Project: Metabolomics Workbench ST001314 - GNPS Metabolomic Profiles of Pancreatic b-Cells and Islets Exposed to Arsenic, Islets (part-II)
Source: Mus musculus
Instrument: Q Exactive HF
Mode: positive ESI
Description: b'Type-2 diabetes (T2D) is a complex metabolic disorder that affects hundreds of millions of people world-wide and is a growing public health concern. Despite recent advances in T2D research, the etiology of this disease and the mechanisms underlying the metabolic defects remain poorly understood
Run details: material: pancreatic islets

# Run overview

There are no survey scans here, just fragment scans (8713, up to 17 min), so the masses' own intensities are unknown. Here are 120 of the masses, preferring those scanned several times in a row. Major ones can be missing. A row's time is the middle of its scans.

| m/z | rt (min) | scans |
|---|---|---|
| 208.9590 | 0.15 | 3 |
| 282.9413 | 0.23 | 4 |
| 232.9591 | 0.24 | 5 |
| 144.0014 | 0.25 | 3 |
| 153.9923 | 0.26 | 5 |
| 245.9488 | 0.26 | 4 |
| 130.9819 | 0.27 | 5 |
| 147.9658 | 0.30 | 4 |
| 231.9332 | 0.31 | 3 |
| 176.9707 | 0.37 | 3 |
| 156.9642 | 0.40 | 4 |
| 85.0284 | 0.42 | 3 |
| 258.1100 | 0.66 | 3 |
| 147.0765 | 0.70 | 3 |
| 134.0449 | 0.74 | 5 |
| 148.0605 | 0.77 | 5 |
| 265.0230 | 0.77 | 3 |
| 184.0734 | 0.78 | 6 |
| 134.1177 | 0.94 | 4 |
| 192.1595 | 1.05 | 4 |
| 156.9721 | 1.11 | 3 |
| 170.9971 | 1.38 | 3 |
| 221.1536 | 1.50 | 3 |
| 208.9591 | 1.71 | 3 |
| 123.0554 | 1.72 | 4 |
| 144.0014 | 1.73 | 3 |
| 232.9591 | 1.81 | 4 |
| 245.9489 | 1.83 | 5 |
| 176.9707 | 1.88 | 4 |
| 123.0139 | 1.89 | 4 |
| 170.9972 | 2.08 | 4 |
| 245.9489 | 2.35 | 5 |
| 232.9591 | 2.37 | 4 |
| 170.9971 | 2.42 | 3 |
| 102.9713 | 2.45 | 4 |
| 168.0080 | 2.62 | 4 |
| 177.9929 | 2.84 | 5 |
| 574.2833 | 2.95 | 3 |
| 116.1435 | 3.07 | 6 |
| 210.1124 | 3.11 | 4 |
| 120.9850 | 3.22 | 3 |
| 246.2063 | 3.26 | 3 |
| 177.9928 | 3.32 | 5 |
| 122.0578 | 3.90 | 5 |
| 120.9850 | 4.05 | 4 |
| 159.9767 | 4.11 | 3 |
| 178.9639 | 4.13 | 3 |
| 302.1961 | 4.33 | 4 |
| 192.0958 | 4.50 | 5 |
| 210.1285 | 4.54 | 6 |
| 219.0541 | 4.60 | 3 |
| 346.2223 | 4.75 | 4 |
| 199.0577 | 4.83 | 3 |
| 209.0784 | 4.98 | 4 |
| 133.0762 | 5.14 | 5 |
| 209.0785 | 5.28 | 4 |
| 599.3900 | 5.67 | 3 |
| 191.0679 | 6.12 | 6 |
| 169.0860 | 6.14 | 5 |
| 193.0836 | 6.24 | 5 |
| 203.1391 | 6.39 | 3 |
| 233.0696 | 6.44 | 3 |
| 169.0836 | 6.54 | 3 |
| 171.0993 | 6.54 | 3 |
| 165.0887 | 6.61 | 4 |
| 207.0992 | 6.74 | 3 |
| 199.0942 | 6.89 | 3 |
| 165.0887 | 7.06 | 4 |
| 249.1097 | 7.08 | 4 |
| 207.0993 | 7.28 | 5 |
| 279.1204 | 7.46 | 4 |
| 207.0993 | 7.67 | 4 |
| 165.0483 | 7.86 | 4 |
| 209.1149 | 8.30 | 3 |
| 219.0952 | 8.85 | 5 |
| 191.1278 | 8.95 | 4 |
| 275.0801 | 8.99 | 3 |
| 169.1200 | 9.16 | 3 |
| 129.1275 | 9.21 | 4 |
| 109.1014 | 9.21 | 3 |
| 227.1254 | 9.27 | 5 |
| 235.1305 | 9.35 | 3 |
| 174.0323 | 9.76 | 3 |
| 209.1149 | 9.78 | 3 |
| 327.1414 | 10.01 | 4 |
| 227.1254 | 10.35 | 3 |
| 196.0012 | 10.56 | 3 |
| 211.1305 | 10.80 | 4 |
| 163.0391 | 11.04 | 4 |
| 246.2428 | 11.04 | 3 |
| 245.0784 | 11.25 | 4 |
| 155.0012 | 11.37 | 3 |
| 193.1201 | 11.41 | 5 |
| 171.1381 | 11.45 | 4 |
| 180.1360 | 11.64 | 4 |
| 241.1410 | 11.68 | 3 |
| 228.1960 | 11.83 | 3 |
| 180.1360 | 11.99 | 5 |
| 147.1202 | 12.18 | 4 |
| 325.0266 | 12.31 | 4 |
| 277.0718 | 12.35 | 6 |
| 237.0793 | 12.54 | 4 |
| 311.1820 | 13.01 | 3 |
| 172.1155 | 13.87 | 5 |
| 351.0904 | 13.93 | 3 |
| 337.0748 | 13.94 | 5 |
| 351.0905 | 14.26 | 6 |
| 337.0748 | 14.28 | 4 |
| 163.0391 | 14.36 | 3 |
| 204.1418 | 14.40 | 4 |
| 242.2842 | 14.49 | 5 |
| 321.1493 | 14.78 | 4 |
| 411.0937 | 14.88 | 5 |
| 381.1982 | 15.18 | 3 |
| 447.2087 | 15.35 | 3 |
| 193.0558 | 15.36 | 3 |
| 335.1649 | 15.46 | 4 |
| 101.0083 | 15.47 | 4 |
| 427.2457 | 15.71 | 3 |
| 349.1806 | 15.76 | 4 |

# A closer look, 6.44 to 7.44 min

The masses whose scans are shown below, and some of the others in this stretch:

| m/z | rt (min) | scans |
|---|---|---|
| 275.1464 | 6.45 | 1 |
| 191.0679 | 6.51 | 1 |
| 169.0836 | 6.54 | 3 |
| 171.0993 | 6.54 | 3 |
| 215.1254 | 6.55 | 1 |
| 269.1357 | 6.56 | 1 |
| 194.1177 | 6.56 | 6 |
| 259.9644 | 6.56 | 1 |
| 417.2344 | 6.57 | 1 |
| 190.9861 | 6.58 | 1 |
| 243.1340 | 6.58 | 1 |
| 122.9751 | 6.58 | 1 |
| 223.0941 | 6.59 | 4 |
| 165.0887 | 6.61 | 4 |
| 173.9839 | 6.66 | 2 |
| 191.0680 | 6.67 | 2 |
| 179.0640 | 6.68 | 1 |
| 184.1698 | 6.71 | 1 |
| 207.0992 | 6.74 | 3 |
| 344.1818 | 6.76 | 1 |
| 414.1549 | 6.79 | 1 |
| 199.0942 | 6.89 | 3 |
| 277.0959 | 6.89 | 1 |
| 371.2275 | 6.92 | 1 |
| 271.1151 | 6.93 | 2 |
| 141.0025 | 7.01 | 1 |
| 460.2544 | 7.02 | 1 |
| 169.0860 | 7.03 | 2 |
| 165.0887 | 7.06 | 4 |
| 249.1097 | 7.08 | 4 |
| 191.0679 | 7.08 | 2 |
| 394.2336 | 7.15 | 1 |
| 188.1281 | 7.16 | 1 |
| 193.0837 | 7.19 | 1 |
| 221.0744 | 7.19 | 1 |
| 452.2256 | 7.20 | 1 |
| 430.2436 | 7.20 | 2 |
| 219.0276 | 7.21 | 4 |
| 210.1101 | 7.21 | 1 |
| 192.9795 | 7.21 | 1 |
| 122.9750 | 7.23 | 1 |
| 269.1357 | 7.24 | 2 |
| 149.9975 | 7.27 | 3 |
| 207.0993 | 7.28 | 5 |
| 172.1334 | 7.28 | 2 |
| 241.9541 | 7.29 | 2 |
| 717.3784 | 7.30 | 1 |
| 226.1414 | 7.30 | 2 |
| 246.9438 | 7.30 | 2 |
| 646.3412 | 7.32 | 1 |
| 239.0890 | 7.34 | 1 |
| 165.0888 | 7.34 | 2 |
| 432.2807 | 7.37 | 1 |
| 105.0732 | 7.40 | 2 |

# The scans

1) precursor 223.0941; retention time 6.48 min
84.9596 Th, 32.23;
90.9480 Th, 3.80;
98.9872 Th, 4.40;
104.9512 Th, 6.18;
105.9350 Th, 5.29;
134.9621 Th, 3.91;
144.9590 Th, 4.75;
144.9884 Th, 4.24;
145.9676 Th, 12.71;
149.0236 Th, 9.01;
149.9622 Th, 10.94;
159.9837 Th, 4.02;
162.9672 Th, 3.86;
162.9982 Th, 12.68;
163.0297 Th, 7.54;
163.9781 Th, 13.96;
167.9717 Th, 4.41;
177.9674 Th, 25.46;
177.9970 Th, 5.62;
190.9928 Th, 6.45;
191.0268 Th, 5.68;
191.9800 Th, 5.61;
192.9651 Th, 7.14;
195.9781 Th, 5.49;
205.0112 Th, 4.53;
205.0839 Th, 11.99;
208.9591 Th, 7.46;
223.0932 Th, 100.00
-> Mass differences fit H2O to 205.0839. No confident formula. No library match.

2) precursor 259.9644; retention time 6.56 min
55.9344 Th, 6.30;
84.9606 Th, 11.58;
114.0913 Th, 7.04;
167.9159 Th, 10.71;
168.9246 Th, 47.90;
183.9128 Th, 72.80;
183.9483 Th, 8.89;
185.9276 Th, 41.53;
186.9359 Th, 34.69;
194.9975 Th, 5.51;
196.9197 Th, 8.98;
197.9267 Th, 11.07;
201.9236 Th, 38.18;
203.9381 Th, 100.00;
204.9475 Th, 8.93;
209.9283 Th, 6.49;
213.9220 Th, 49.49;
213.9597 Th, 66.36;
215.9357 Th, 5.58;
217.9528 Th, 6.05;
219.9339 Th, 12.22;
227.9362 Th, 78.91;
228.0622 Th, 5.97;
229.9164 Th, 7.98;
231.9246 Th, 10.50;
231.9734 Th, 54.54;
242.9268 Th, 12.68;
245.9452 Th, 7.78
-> Likely inorganic or metal-containing ion. (p = 0.80)

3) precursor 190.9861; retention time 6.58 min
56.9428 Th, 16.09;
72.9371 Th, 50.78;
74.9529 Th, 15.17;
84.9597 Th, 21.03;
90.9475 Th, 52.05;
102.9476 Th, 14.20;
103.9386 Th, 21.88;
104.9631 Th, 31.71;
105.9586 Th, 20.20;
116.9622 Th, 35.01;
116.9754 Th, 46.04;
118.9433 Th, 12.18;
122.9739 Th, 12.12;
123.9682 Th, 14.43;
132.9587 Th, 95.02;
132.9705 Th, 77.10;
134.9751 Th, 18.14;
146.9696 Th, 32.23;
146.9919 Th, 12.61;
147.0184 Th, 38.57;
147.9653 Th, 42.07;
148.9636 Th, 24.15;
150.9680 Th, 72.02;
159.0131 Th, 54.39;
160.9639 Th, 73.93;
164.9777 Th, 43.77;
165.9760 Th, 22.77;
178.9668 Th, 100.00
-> Likely inorganic or metal-containing ion. (p = 0.80)

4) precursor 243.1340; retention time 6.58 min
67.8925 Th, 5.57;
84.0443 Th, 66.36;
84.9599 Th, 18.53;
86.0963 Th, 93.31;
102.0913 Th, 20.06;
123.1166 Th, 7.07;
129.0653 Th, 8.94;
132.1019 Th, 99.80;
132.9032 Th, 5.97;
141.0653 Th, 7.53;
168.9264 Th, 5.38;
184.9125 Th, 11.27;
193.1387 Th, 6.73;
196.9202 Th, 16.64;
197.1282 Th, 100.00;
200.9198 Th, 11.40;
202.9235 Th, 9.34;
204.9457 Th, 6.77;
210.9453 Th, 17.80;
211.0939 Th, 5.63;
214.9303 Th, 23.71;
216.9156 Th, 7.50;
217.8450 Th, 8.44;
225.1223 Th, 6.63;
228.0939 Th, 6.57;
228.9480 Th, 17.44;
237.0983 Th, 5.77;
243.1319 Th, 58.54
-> Mass differences fit CH2O2 to 197.1282. Tentative formulas, best first: C11H19N2O4+, score 0.93. Top candidate: [M+H]+ of C11H18N2O4. Assuming C11H19N2O4+: peaks explained: 225.1223 C11H17N2O3+, 197.1282 C10H17N2O2+, 141.0653 C6H9N2O2+, 132.1019 C6H14NO2+, 129.0653 C5H9N2O2+, 123.1166 C9H15+, 102.0913 C5H12NO+, 86.0963 C5H12N+, 84.0443 C4H6NO+. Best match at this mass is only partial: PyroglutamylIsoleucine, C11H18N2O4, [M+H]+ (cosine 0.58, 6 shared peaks).

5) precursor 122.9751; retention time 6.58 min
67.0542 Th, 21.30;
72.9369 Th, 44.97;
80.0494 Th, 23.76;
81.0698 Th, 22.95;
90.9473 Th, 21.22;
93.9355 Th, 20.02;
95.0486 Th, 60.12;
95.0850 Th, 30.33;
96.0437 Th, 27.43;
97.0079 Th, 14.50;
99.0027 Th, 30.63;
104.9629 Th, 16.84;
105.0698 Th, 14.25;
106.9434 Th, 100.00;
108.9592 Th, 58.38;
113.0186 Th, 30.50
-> No confident formula. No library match.

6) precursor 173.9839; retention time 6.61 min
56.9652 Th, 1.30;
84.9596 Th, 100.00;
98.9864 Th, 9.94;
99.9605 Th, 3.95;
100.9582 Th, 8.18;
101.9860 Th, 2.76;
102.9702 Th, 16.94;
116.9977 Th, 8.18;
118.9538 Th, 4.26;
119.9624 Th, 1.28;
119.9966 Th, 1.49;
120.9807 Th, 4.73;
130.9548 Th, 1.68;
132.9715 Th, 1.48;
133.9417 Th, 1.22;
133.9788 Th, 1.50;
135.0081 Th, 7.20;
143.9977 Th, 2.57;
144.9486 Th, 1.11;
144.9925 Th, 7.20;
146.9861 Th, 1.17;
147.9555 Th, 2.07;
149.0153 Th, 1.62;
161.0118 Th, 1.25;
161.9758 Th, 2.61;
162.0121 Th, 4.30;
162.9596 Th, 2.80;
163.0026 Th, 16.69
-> Likely inorganic or metal-containing ion. (p = 0.80)

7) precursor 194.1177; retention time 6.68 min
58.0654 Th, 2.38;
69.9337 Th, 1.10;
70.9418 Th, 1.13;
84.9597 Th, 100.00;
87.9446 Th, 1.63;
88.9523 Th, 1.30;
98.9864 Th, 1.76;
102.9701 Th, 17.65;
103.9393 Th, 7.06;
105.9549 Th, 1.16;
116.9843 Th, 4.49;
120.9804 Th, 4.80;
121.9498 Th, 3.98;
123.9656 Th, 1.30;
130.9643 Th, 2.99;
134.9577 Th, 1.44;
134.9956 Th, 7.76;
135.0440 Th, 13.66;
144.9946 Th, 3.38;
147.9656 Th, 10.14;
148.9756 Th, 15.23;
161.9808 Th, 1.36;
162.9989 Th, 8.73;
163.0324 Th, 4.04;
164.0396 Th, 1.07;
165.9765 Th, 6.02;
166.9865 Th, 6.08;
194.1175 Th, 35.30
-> Ion formula probably C11H16NO2+. This spectrum alone may not be enough to confirm it. Much of the strong signal is not assigned to this ion.

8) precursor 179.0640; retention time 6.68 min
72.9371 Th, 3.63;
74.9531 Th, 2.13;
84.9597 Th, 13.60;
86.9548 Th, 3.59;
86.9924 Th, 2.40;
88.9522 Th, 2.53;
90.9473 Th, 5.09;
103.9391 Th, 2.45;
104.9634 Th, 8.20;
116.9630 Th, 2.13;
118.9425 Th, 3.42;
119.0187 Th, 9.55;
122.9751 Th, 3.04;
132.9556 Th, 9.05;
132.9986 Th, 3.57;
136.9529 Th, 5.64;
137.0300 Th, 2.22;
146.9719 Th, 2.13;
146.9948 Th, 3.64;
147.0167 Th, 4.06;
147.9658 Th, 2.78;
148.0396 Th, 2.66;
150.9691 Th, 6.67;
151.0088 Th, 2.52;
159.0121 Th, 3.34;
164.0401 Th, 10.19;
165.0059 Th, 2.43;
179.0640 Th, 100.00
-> No confident formula. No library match.

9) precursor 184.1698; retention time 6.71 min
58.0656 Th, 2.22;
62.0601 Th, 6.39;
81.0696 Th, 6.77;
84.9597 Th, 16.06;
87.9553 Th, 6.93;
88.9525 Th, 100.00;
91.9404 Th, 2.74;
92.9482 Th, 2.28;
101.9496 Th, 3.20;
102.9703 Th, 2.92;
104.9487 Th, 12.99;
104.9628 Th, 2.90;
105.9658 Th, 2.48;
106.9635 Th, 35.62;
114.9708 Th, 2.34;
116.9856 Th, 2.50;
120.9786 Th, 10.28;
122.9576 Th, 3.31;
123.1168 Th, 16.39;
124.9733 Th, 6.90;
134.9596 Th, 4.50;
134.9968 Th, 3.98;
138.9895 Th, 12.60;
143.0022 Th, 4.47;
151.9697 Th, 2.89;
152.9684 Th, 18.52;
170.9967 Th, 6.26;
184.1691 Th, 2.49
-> Ion formula C11H22NO+; adduct and structure open. This ion alone may not settle the call. Much of the strong signal is not assigned to this ion.

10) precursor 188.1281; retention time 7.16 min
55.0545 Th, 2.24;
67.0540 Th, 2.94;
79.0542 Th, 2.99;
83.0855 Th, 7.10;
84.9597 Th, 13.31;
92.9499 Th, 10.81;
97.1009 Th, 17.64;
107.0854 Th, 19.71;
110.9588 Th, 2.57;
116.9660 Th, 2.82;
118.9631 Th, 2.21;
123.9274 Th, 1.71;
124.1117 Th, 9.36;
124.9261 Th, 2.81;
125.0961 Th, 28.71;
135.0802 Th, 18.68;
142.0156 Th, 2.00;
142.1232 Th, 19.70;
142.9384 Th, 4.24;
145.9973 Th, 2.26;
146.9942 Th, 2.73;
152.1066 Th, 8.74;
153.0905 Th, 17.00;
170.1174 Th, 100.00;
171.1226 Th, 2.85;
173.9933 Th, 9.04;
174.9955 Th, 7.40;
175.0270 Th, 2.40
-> Tentatively 9-amino-9-oxononanoic acid, NC(=O)CCCCCCCC(=O)O (C9H17NO3, [M+H]+). (p = 0.50).
Possible structures for C9H17NO3 [M+H]+ (probability): 9-amino-9-oxononanoic acid, NC(=O)CCCCCCCC(=O)O, p=0.50 | 8-amino-7-oxononanoic acid, CC(N)C(=O)CCCCCC(=O)O, p=0.07 | 8-amino-2-methyl-8-oxooctanoic acid, CC(CCCCCC(N)=O)C(=O)O, p=0.05 | none of these, p=0.38
Peaks: 83.0855 = C6H11+ | 97.1009 = C7H13+ loss of C2H5NO3 | 107.0854 = C8H11+ | 124.1117 = C8H14N+ loss of CH2O2 + H2O | 125.0961 = C8H13O+ loss of CH5NO2 | 135.0802 = C9H11O+ loss of 2 H2O + NH3 | 142.1232 = C8H16NO+ loss of CH2O2 | 152.1066 = C9H14NO+ loss of 2 H2O | 153.0905 = C9H13O2+ loss of H2O + NH3 | 170.1174 = C9H16NO2+ loss of H2O

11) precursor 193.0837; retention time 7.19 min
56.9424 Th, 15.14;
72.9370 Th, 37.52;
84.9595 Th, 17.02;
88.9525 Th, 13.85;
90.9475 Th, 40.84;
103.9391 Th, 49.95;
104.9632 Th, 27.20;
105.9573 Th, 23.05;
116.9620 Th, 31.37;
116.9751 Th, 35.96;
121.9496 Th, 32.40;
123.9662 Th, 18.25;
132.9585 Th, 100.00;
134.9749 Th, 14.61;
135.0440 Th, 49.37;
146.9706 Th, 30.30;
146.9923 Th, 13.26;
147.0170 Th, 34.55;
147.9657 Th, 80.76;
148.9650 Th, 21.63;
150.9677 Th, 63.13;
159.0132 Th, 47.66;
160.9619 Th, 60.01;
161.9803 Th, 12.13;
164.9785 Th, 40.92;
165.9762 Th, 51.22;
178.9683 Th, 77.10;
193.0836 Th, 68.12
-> Ion formula C9H14NaO3+; adduct and structure open. May be an in-source fragment. Much of the strong signal is not assigned to this ion.

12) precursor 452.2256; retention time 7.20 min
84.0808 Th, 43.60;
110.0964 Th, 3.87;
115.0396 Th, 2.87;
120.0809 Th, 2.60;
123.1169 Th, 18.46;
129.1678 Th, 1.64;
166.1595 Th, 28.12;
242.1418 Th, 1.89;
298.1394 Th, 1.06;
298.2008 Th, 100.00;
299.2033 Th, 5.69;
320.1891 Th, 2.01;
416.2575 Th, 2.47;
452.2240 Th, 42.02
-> Tentatively COC(=O)CCC(=O)OCCN1C(C)(C)CC(OC(=O)CCC(=O)OC)CC1(C)C (C21H35NO8, [M+Na]+). (p = 0.52).
Possible structures for C21H35NO8 [M+Na]+ (probability): COC(=O)CCC(=O)OCCN1C(C)(C)CC(OC(=O)CCC(=O)OC)CC1(C)C, p=0.52 | none of these, p=0.48
Peaks: 84.0808 = C5H10N+ | 123.1169 = C9H15+ | 166.1595 = C11H20N+ | 298.2008 = C16H28NO4+ | 452.2240 = precursor

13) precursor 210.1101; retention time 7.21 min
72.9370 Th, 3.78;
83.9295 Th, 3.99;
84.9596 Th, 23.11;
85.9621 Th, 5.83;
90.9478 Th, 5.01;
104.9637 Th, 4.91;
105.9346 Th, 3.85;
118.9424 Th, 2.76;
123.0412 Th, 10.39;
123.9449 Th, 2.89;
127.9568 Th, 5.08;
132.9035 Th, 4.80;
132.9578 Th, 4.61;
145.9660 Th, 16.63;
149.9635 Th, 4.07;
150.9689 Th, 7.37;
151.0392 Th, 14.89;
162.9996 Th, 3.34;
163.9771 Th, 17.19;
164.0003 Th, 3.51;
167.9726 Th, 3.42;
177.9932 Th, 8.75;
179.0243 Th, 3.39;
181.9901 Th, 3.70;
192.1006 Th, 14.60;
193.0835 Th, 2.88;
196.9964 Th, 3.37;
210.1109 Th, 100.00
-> Appears at about the same time as scan 10, and together they fit one molecule, C9H17NO3, as [M+H]+ there and [M+Na]+ here. That would make the ion C9H17NNaO3+.

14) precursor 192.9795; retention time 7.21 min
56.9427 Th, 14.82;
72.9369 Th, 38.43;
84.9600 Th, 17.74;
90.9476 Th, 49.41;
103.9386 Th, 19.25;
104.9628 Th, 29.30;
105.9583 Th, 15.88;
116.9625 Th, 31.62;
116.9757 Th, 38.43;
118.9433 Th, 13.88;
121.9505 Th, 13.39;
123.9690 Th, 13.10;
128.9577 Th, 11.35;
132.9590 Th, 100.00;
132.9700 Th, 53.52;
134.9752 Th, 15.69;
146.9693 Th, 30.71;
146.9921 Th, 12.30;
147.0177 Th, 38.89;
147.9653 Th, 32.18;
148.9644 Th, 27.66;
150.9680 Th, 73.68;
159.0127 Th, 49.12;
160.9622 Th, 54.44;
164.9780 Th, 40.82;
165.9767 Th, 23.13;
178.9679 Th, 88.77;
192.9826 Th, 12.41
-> Likely inorganic or metal-containing ion. (p = 0.80)

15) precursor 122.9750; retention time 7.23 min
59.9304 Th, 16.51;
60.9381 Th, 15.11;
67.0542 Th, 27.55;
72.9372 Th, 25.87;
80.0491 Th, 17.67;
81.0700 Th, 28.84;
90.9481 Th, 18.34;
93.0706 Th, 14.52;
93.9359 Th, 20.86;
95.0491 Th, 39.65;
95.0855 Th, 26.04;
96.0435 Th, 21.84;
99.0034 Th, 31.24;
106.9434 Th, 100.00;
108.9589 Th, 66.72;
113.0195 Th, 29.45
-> Mass differences fit CH4O to 90.9481. No confident formula. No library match.

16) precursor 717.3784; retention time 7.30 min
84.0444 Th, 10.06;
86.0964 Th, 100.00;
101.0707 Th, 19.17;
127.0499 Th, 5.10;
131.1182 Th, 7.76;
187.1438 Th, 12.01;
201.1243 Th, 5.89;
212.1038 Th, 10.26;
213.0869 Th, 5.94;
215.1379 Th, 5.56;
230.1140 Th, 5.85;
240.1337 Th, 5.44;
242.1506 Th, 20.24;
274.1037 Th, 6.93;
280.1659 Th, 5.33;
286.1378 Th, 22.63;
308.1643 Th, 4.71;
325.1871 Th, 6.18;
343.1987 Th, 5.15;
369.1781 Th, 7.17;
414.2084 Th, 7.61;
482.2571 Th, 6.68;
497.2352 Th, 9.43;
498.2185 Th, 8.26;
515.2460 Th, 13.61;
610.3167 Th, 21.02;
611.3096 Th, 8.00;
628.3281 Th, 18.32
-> No confident formula. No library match.

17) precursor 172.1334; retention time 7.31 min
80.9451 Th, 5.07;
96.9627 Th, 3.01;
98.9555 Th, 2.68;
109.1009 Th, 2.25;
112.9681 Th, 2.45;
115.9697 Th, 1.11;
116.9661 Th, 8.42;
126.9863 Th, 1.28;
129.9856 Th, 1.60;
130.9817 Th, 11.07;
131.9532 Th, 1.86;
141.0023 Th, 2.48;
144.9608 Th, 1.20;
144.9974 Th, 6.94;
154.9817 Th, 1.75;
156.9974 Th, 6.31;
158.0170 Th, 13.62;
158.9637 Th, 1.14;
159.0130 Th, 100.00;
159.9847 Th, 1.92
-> Ion formula C9H18NO2+; adduct and structure open. A better scan would help confirm this. Much of the strong signal is not assigned to this ion.

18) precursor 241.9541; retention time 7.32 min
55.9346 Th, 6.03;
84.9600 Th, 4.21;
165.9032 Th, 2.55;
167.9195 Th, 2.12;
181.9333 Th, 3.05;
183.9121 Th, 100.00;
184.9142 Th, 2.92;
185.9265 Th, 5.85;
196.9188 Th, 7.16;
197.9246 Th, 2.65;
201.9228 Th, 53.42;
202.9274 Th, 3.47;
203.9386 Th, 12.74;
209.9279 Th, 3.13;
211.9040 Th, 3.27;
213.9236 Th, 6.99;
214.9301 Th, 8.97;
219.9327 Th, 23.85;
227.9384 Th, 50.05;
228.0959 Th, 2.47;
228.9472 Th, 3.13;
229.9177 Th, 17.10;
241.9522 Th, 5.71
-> Likely inorganic or metal-containing ion. (p = 0.80)

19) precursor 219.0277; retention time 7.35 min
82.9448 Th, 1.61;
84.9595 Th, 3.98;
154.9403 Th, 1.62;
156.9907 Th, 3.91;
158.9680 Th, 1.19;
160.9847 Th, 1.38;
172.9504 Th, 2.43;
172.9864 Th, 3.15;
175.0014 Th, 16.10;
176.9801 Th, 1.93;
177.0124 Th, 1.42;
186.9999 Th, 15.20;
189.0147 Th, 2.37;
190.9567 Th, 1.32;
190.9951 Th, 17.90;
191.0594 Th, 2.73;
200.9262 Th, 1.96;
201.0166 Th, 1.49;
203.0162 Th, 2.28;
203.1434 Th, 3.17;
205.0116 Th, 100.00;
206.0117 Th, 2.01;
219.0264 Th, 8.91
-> Tentative formulas, best first: C5H8N4O4P+, score 0.09. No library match.

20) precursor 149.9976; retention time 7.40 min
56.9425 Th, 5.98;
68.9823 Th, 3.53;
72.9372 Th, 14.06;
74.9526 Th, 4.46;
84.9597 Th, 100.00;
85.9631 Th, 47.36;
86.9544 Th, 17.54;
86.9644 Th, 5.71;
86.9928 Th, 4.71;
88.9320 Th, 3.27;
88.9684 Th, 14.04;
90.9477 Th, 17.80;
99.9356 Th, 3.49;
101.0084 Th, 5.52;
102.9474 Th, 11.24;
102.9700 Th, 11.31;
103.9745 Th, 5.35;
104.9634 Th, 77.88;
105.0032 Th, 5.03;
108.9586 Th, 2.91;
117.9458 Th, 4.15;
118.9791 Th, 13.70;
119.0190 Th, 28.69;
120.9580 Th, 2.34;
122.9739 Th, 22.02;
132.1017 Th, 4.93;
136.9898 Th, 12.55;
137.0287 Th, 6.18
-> Likely inorganic or metal-containing ion. (p = 0.80)

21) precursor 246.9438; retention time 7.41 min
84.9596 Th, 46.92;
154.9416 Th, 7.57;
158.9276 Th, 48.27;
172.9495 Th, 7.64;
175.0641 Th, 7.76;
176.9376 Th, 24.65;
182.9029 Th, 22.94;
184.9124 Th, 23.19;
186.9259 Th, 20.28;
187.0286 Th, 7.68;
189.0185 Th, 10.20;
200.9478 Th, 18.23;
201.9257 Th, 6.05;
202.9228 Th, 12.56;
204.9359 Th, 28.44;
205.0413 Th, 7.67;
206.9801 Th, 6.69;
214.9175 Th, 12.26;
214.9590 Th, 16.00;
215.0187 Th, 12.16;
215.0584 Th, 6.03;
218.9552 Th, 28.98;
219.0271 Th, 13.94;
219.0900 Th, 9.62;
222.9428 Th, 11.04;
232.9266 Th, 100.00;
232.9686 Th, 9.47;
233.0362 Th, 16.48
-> Likely inorganic or metal-containing ion. (p = 0.80)

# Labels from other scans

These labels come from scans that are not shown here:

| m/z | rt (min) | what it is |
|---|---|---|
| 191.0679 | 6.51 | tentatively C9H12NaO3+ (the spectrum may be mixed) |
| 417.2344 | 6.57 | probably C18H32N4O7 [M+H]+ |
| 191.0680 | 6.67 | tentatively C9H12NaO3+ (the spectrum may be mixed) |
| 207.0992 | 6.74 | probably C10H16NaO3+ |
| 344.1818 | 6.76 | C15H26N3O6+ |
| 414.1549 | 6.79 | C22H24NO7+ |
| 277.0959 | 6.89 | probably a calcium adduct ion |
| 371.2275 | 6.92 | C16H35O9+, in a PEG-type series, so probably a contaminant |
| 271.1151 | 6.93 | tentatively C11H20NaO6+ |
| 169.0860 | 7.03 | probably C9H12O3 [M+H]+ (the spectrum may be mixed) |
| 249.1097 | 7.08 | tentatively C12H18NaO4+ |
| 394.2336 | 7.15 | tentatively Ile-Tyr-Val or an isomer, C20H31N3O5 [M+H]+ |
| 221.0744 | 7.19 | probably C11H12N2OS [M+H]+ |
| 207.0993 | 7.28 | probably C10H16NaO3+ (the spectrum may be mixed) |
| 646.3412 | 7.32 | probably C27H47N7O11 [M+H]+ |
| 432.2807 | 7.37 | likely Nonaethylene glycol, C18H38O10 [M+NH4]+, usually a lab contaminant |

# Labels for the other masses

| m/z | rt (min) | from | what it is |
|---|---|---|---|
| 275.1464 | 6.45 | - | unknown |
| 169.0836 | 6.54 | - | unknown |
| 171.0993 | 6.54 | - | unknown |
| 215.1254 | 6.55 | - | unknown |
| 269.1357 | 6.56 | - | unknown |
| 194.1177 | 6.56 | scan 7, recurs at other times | tentatively C11H16NO2+ (the spectrum may be mixed) (perhaps background, or a peak's tail) |
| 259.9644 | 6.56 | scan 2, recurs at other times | probably an inorganic or metal-containing ion (perhaps background, or a peak's tail) |
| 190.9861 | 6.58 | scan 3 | probably an inorganic or metal-containing ion |
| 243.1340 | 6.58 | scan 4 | unknown |
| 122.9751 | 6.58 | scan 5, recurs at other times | unknown (perhaps background, or a peak's tail) |
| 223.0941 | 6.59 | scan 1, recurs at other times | unknown (perhaps background, or a peak's tail) |
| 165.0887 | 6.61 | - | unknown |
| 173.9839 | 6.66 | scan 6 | probably an inorganic or metal-containing ion |
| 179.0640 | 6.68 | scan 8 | unknown |
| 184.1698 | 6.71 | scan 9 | probably C11H22NO+ (the spectrum may be mixed) |
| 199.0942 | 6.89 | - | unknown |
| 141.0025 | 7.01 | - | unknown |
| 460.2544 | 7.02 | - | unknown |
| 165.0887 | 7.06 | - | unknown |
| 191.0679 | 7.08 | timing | probably [M+Na]+ of the molecule that gives 169.0860 (C9H12O3) |
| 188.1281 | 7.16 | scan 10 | tentatively 9-amino-9-oxononanoic acid, C9H17NO3 [M+H]+ |
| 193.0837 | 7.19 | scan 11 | probably C9H14NaO3+ (the spectrum may be mixed) |
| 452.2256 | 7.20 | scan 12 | tentatively COC(=O)CCC(=O)OCCN1C(C)(C)CC(OC(=O)CCC(=O)OC)CC1(C)C, C21H35NO8 [M+Na]+, usually a lab contaminant |
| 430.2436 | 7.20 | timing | probably [M+H]+ of the molecule that gives 452.2256 (C21H35NO8), usually a lab contaminant |
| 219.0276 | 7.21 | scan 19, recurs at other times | unknown (perhaps background, or a peak's tail) |
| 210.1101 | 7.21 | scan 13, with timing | probably [M+Na]+ of the molecule that gives 188.1281 (tentatively 9-amino-9-oxononanoic acid) |
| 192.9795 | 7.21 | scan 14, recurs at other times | probably an inorganic or metal-containing ion (perhaps background, or a peak's tail) |
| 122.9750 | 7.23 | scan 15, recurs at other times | unknown (perhaps background, or a peak's tail) |
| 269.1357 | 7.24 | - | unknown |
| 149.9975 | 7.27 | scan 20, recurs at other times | probably an inorganic or metal-containing ion (perhaps background, or a peak's tail) |
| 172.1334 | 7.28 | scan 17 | probably C9H18NO2+ (the spectrum may be mixed) |
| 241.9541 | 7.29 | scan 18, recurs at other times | probably an inorganic or metal-containing ion (perhaps background, or a peak's tail) |
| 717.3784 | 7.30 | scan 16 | unknown |
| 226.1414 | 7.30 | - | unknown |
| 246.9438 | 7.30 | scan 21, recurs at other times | probably an inorganic or metal-containing ion (perhaps background, or a peak's tail) |
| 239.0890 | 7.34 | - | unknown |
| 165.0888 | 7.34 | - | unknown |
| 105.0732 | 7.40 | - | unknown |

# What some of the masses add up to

- At 7.03 min, 2 masses probably come from one molecule, C9H12O3: 169.0860 [M+H]+ and 191.0679 [M+Na]+.
- At 7.16 min, 2 masses probably come from one molecule, tentatively 9-amino-9-oxononanoic acid (C9H17NO3): 188.1281 [M+H]+ and 210.1101 [M+Na]+.
- At 7.20 min, 2 masses probably come from one molecule, tentatively COC(=O)CCC(=O)OCCN1C(C)(C)CC(OC(=O)CCC(=O)OC)CC1(C)C (C21H35NO8), usually a lab contaminant: 452.2256 [M+Na]+ and 430.2436 [M+H]+.